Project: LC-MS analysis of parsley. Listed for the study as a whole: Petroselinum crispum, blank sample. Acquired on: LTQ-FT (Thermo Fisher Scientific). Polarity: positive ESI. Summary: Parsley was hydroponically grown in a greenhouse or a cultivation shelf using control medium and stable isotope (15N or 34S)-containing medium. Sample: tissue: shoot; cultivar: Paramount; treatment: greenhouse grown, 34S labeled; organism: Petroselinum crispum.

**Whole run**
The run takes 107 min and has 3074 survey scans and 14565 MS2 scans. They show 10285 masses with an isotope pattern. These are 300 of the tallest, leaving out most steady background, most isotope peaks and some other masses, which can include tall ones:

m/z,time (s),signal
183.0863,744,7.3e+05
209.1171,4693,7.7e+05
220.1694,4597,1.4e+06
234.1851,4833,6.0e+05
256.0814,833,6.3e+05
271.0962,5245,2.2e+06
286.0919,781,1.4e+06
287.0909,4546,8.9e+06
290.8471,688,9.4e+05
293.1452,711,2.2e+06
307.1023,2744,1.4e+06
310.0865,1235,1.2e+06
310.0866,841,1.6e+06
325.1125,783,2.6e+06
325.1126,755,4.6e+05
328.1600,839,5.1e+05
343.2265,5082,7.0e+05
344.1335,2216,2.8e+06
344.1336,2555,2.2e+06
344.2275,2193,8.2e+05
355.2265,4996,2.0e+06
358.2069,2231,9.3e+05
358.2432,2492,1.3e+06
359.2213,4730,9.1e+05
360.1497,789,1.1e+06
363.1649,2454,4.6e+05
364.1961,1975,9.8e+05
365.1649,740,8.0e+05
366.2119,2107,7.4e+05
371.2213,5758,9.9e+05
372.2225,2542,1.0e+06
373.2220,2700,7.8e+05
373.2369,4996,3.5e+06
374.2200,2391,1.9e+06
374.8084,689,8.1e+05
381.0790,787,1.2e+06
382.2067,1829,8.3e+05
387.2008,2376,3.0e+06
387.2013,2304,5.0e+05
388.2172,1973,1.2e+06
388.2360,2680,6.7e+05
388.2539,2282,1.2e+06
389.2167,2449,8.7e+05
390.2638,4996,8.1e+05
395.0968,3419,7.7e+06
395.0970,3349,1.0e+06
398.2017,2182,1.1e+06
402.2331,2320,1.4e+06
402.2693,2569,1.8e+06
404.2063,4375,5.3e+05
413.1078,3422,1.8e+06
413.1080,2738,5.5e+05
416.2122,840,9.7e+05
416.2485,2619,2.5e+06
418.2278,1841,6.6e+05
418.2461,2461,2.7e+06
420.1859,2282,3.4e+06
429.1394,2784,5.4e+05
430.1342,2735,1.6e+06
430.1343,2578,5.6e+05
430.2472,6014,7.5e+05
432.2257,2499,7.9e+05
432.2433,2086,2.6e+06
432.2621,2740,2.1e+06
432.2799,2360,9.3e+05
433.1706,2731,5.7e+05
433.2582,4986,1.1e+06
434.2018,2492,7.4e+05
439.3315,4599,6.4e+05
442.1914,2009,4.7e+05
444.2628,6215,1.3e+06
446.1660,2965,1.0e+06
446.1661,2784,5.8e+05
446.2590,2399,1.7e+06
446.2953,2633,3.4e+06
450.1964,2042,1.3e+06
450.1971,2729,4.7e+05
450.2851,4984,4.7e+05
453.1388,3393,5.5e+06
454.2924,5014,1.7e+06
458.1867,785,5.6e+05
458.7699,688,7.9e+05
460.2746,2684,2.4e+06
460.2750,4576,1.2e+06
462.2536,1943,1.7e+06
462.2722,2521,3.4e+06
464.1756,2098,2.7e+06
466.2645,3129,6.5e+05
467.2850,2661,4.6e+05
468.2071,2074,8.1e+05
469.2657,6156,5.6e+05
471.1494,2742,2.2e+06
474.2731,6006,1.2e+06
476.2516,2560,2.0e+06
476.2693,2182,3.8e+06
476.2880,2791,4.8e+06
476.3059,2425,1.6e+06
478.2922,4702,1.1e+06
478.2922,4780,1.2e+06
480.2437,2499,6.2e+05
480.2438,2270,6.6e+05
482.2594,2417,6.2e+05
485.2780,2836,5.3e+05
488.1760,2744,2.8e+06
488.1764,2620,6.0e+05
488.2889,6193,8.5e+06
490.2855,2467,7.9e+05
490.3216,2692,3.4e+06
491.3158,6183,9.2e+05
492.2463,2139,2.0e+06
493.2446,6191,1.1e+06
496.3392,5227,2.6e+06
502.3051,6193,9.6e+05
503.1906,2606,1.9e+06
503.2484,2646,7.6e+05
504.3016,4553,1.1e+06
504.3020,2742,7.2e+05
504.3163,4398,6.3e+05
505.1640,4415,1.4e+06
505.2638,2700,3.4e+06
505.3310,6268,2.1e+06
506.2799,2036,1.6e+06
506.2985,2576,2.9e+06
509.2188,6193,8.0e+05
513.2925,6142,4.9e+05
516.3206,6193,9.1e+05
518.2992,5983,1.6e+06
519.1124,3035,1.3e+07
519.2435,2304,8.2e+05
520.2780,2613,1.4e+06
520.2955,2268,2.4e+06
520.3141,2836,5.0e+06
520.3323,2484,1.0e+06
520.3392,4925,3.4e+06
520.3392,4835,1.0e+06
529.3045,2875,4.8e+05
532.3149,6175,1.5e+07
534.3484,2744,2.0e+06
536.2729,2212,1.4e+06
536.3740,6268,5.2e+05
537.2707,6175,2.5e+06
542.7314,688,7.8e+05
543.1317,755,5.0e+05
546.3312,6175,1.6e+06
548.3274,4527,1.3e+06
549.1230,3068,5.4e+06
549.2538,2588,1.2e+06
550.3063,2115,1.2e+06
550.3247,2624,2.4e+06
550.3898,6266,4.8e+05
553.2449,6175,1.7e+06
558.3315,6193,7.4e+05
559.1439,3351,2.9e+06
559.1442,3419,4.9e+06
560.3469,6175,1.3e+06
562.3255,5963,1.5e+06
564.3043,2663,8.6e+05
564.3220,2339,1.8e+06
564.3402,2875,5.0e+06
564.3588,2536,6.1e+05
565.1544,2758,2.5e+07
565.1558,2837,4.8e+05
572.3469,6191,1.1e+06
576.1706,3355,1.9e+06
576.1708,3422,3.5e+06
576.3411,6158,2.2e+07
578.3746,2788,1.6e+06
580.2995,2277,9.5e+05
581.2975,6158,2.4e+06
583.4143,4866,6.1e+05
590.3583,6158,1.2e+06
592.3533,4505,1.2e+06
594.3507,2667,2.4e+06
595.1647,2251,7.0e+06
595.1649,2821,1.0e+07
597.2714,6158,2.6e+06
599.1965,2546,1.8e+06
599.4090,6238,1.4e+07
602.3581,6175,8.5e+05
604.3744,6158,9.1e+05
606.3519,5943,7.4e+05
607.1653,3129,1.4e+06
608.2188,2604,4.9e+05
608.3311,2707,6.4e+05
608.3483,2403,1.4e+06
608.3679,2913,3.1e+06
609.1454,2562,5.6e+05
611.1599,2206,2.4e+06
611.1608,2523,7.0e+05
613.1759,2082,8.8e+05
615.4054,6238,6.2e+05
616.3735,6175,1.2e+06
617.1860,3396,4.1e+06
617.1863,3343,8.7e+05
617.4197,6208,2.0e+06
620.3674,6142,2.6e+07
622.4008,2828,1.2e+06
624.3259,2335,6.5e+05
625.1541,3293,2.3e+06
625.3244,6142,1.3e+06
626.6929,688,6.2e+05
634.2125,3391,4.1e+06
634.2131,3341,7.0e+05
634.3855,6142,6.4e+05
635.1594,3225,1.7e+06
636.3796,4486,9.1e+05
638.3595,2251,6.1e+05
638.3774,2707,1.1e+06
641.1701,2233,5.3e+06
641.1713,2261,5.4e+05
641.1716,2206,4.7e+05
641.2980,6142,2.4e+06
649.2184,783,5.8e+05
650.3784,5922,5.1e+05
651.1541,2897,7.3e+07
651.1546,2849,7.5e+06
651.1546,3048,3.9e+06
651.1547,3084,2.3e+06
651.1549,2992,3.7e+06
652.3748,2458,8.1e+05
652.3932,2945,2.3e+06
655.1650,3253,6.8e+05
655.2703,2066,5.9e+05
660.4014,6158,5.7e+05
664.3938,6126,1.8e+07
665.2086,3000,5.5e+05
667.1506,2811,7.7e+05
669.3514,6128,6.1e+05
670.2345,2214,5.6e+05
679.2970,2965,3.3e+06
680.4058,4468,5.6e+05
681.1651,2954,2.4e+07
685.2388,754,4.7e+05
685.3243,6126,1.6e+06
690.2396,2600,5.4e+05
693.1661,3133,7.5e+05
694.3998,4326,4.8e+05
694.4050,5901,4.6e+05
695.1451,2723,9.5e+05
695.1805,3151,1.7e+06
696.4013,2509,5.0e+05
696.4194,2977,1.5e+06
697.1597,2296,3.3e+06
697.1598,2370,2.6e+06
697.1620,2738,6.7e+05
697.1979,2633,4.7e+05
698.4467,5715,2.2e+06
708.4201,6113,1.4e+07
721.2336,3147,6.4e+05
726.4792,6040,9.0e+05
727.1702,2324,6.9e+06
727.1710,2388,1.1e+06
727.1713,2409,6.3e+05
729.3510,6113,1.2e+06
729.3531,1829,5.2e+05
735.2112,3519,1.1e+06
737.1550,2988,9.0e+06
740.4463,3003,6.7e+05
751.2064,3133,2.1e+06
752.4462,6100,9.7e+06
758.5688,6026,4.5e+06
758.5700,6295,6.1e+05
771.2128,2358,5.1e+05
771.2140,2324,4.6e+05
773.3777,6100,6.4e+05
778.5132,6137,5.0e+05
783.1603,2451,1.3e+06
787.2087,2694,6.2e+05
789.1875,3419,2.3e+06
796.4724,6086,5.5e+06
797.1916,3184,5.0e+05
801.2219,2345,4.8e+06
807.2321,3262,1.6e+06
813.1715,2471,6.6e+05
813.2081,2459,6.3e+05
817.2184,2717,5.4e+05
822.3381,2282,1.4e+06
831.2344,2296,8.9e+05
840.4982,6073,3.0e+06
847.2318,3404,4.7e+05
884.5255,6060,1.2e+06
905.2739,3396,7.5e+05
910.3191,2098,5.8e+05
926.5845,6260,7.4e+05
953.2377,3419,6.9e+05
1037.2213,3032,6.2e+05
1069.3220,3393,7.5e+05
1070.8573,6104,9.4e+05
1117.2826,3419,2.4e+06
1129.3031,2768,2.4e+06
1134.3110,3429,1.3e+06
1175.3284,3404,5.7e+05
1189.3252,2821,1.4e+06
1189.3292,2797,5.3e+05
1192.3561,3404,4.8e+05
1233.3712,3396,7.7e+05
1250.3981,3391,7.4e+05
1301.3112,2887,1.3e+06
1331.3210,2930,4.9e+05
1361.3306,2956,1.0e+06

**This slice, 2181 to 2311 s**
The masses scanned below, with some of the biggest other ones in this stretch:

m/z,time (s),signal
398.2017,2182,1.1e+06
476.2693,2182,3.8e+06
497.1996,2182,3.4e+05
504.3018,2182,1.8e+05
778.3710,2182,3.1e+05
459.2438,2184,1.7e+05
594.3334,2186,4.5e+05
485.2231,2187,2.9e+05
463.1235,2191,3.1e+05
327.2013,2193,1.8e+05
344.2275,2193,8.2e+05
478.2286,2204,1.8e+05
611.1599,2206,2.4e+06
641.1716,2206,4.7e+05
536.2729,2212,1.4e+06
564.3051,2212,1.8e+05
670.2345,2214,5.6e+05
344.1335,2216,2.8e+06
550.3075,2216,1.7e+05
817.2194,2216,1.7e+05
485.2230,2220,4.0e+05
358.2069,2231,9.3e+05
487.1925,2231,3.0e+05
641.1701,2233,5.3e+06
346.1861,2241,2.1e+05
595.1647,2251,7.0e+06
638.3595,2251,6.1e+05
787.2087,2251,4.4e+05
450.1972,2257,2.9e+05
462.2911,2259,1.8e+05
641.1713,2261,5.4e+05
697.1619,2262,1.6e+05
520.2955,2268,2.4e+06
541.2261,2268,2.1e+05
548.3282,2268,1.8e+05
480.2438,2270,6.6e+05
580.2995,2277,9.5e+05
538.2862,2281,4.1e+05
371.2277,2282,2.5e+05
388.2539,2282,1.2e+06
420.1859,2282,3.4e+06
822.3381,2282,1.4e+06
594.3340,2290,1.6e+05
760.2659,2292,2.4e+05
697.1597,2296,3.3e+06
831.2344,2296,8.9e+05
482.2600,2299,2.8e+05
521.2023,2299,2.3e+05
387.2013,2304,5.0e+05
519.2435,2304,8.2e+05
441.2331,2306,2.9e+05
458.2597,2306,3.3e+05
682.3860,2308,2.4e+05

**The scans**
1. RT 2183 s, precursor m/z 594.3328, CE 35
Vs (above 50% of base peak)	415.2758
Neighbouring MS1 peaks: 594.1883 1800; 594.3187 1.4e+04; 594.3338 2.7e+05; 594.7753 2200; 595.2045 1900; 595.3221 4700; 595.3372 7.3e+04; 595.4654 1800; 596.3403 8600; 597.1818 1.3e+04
Candidate ion formulas, none certain: C28H54NO8P2+ 0.29. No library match.

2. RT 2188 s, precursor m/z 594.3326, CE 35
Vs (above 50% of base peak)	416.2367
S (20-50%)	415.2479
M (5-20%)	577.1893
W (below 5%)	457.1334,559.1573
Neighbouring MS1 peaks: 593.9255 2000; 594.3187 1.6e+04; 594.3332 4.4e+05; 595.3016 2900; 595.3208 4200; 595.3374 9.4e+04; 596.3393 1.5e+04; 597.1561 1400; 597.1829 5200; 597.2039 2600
Candidate ion formulas, none certain: C37H44N3O4+ 0.25. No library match.

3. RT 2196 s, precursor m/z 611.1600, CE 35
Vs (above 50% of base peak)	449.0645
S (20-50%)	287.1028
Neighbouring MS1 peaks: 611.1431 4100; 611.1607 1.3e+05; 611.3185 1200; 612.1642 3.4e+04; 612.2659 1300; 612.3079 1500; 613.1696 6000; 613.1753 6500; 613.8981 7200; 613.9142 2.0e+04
The ion is C27H31O16+. A better scan would help confirm this. Some main peaks are unassigned, so the spectrum may be mixed.

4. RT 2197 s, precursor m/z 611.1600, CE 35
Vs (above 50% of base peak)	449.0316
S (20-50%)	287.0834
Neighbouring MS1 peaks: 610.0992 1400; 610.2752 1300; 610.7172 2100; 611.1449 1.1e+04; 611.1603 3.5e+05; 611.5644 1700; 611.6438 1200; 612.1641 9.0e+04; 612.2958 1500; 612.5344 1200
The ion is C27H31O16+. A better scan would help confirm this.

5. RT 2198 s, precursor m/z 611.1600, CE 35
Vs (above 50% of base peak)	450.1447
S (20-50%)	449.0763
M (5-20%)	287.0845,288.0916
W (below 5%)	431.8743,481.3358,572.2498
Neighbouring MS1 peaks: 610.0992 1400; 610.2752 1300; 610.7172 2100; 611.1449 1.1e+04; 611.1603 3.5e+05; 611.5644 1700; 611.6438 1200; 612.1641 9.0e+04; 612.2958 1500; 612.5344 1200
The ion is C27H31O16+. A better scan would help confirm this. Some main peaks are unassigned, so the spectrum may be mixed.

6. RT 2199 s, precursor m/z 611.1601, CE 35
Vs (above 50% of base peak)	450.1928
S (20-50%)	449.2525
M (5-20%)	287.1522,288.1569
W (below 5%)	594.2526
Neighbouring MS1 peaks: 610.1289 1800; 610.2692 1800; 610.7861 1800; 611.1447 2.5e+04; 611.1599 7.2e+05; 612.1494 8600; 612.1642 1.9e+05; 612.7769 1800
The ion is C27H31O16+. A better scan would help confirm this.

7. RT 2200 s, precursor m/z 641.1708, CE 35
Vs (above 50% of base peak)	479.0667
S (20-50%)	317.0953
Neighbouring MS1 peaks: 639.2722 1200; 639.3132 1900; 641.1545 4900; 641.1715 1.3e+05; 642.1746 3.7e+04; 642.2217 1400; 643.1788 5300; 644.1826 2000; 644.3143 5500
Tentative composition C28H33O17+. A better scan would help confirm this.
Candidates for C28H33O17 [M]+, with the chance of each:
Petunidin 3,5-O-diglucoside, COc1cc(-c2[o+]c3cc(O)cc(OC4OC(CO)C(O)C(O)C4O)c3cc2OC2OC(CO)C(O)C(O)C2O)cc(O)c1O (18%)
COc1cc(-c2[o+]c3cc(OC4OC(CO)C(O)C(O)C4O)cc(O)c3cc2OC2OC(CO)C(O)C(O)C2O)cc(O)c1O (3%)
not listed (79%)
Peak formulas, by exact mass:
m/z 317.0953 C24H13O+
m/z 479.0667 C17H19O16+

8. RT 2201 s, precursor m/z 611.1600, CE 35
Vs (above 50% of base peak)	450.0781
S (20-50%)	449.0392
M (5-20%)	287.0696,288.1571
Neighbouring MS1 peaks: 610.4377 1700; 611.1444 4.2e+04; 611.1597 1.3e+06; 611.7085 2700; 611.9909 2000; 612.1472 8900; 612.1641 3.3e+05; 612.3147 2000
The ion is C27H31O16+. A better scan would help confirm this.
Peak formulas, by exact mass:
m/z 287.0696 C19H11O3+
m/z 450.0781 C20H18O12+•

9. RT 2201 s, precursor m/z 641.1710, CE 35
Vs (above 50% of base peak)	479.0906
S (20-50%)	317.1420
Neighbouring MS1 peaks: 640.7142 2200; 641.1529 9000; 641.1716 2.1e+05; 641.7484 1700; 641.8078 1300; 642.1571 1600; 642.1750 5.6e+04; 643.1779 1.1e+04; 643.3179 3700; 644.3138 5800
Tentative composition C28H33O17+. A better scan would help confirm this. Some main peaks are unassigned, so the spectrum may be mixed.

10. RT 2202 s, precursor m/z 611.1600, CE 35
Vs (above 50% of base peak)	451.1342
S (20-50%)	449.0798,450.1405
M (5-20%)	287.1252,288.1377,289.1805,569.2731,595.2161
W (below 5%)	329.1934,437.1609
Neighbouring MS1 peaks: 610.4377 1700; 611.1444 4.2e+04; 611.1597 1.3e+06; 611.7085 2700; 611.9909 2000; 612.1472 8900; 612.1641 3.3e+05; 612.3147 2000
The ion is C27H31O16+. A better scan would help confirm this. Some main peaks are unassigned, so the spectrum may be mixed.

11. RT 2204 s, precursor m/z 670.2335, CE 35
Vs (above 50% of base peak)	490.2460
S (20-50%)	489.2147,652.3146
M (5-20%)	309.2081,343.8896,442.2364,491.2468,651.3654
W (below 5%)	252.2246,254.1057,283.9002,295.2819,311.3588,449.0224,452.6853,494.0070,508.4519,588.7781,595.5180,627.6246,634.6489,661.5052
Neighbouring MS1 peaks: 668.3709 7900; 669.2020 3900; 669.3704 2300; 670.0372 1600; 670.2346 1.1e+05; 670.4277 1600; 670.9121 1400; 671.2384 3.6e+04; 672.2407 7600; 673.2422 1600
Tentative composition C30H40NO16+.

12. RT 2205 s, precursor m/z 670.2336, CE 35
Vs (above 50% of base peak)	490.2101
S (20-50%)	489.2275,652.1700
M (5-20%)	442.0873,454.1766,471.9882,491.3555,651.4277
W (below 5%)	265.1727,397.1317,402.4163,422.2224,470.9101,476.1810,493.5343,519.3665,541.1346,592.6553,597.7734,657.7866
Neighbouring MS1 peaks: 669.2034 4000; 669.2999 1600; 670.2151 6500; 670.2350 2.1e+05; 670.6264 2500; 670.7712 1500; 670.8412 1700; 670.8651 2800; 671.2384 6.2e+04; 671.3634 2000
Tentative composition C30H40NO16+. A better scan would help confirm this.

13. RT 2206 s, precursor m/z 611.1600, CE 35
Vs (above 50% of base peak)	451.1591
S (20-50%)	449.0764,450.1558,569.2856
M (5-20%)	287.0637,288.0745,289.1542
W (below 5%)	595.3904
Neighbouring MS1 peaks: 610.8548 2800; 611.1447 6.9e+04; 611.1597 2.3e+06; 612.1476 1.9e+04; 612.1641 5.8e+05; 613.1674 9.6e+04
The ion is C27H31O16+. A better scan would help confirm this.

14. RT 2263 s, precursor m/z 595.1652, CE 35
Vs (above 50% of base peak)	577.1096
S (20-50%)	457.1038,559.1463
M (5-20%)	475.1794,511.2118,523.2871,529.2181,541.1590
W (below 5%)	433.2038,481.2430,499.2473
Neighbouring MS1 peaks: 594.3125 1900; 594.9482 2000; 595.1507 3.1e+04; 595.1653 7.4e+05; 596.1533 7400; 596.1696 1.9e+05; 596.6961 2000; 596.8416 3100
Tentative composition C27H31O15+. Some main peaks are unassigned, so the spectrum may be mixed.

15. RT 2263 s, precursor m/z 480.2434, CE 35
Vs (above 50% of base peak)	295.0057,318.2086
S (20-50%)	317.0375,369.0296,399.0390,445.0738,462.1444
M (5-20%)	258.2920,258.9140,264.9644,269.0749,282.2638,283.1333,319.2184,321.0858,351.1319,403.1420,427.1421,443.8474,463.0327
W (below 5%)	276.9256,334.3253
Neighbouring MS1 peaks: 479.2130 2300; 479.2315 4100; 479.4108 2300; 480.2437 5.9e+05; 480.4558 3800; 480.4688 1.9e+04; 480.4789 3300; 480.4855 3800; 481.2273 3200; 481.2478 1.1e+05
Tentative composition C21H38NO11+. A better scan would help confirm this. Some main peaks are unassigned, so the spectrum may be mixed.

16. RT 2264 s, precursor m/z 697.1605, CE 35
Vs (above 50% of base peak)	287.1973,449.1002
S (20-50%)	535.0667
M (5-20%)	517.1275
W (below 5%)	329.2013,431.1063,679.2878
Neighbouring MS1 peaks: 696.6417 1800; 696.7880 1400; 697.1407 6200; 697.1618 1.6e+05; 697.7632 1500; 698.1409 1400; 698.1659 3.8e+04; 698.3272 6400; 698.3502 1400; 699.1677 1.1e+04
Tentative composition C30H33O19+. A better scan would help confirm this.

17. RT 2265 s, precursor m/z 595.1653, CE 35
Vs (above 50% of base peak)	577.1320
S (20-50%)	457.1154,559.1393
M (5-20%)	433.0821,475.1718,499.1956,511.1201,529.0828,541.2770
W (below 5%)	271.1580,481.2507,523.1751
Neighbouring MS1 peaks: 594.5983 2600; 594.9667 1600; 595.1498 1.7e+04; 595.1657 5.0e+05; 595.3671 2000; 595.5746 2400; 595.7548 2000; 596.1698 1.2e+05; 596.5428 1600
Tentative composition C27H31O15+. A better scan would help confirm this. Some main peaks are unassigned, so the spectrum may be mixed.

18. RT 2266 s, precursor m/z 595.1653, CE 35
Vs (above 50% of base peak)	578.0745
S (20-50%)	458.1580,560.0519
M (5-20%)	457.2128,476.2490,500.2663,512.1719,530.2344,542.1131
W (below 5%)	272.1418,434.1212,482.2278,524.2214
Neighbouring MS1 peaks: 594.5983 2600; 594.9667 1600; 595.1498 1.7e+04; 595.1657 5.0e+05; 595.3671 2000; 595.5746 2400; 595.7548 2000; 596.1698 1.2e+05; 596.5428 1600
Tentative composition C27H31O15+. A better scan would help confirm this. Some main peaks are unassigned, so the spectrum may be mixed.

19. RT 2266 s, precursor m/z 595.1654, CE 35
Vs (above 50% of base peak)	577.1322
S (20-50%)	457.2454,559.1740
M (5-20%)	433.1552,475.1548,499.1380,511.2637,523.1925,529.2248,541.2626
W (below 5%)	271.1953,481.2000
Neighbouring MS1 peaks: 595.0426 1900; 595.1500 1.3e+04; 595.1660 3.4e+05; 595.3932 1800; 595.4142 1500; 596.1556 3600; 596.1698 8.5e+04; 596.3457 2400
Tentative composition C27H31O15+. A better scan would help confirm this. Some main peaks are unassigned, so the spectrum may be mixed.

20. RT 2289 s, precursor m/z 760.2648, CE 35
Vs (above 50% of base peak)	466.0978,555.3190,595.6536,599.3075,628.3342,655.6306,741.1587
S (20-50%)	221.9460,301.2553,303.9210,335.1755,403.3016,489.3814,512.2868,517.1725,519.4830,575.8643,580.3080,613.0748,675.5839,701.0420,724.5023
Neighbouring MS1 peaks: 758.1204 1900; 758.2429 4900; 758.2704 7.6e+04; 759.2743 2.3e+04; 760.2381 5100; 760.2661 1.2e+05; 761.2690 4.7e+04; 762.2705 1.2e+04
Tentative composition C33H46NO19+. A better scan would help confirm this. Some main peaks are unassigned, so the spectrum may be mixed.

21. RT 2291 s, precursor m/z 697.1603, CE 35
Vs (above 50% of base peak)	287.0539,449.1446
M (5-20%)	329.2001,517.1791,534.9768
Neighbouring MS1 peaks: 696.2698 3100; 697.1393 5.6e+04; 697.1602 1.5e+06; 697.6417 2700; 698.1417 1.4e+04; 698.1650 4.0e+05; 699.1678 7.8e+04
Tentative composition C30H33O19+.
Candidates, with the chance of each:
Cyanidin 3-O-(6''-malonyl-3''-glucosyl-glucoside), O=C(O)CC(=O)OCC1OC(Oc2cc3c(O)cc(O)cc3[o+]c2-c2ccc(O)c(O)c2)C(O)C(OC2OC(CO)C(O)C(O)C2O)C1O as [M]+ (19%)
Luteolin 7-O-(6''-O-malonyl)-diglucoside, O=C(O)CC(=O)OCC1OC(OCC2OC(Oc3cc(O)c4c(=O)cc(-c5ccc(O)c(O)c5)oc4c3)C(O)C(O)C2O)C(O)C(O)C1O as [M+H]+ (4%)
not listed (77%)
Peak formulas, by exact mass:
m/z 287.0539 C15H11O6+
m/z 449.1446 C22H25O10+

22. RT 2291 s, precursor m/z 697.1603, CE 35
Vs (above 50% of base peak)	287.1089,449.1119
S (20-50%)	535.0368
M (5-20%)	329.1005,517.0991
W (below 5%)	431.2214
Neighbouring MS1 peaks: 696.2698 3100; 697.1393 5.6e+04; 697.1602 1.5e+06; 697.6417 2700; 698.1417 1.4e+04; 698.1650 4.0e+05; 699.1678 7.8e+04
Candidate ion formulas, none certain: C24H34N4O18P+ 0.19. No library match.

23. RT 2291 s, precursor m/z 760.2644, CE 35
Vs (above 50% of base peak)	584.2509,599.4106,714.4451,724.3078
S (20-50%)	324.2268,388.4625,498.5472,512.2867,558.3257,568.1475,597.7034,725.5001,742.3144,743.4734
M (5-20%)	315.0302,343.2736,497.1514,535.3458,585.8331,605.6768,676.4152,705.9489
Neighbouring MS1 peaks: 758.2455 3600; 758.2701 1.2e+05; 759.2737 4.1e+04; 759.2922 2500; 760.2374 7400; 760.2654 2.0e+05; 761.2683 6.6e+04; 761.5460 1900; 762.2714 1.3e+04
Tentative composition C33H46NO19+. Some main peaks are unassigned, so the spectrum may be mixed.

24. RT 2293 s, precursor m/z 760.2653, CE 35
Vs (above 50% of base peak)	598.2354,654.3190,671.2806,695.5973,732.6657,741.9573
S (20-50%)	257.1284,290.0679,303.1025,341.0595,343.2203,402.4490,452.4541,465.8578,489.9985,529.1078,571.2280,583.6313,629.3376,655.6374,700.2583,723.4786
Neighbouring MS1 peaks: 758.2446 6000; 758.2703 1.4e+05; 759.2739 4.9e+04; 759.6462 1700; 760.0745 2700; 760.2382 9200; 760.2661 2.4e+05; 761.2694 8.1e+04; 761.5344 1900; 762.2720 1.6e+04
Tentative composition C33H46NO19+. Some main peaks are unassigned, so the spectrum may be mixed.

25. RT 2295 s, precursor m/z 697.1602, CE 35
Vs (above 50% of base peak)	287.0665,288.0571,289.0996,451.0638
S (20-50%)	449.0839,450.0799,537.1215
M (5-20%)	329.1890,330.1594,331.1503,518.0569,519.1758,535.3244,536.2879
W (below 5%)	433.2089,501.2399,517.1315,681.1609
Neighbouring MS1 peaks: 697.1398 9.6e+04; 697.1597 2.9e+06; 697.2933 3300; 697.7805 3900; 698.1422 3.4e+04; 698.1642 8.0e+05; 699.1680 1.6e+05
Candidate ion formulas, none certain: C24H34N4O18P+ 0.31. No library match.

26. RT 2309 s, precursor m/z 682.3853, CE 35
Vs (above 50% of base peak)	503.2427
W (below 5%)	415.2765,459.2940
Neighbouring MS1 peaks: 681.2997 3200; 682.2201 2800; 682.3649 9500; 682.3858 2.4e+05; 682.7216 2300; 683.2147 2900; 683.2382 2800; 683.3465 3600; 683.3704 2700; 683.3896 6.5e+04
Candidate ion formulas, none certain: C32H62NO10P2+ 0.15. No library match.

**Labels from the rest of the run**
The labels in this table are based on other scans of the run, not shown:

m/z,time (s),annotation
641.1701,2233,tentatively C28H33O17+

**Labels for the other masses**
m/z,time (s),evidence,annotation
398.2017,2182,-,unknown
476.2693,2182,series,"likely a PEG-type polymer or detergent, in a series 44.026 Da apart in neutral mass"
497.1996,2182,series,"likely a PEG-type polymer or detergent, in a series 44.026 Da apart in neutral mass"
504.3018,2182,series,"likely a PEG-type polymer or detergent, in a series 44.026 Da apart in neutral mass"
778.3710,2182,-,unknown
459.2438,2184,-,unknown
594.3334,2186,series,"likely a PEG-type polymer or detergent, in a series 44.026 Da apart in neutral mass"
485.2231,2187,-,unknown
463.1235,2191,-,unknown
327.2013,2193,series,"likely a PEG-type polymer or detergent, in a series 44.026 Da apart in neutral mass"
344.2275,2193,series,"likely a PEG-type polymer or detergent, in a series 44.026 Da apart in neutral mass"
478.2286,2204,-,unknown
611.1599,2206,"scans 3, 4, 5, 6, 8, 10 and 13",probably C27H31O16+ (the spectrum may be mixed)
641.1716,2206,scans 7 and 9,tentatively C28H33O17+
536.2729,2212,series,"likely a PEG-type polymer or detergent, in a series 44.026 Da apart in neutral mass"
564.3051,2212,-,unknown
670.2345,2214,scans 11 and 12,tentatively C30H40NO16+
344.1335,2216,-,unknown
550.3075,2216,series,"likely a PEG-type polymer or detergent, in a series 44.026 Da apart in neutral mass"
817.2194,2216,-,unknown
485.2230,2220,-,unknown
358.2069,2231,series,"likely a PEG-type polymer or detergent, in a series 44.026 Da apart in neutral mass"
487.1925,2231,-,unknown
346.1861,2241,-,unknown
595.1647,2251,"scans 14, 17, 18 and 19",tentatively C27H31O15+ (the spectrum may be mixed)
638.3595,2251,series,"likely a PEG-type polymer or detergent, in a series 44.026 Da apart in neutral mass"
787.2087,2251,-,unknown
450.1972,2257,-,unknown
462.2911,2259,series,"likely a PEG-type polymer or detergent, in a series 44.026 Da apart in neutral mass"
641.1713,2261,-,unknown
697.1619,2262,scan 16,tentatively C30H33O19+
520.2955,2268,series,"likely a PEG-type polymer or detergent, in a series 44.026 Da apart in neutral mass"
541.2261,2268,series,"likely a PEG-type polymer or detergent, in a series 44.026 Da apart in neutral mass"
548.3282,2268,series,"likely a PEG-type polymer or detergent, in a series 44.026 Da apart in neutral mass"
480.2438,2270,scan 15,tentatively C21H38NO11+ (the spectrum may be mixed)
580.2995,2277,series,"likely a PEG-type polymer or detergent, in a series 44.026 Da apart in neutral mass"
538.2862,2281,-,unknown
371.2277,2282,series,"likely a PEG-type polymer or detergent, in a series 44.026 Da apart in neutral mass"
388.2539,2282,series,"likely a PEG-type polymer or detergent, in a series 44.026 Da apart in neutral mass"
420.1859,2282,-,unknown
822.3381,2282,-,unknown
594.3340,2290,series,"likely a PEG-type polymer or detergent, in a series 44.026 Da apart in neutral mass"
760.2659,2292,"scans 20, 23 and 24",tentatively C33H46NO19+ (the spectrum may be mixed)
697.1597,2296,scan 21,tentatively C30H33O19+
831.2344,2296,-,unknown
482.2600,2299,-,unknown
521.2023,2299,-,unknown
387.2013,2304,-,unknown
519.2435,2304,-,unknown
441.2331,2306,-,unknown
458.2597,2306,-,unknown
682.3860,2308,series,"likely a PEG-type polymer or detergent, in a series 44.026 Da apart in neutral mass"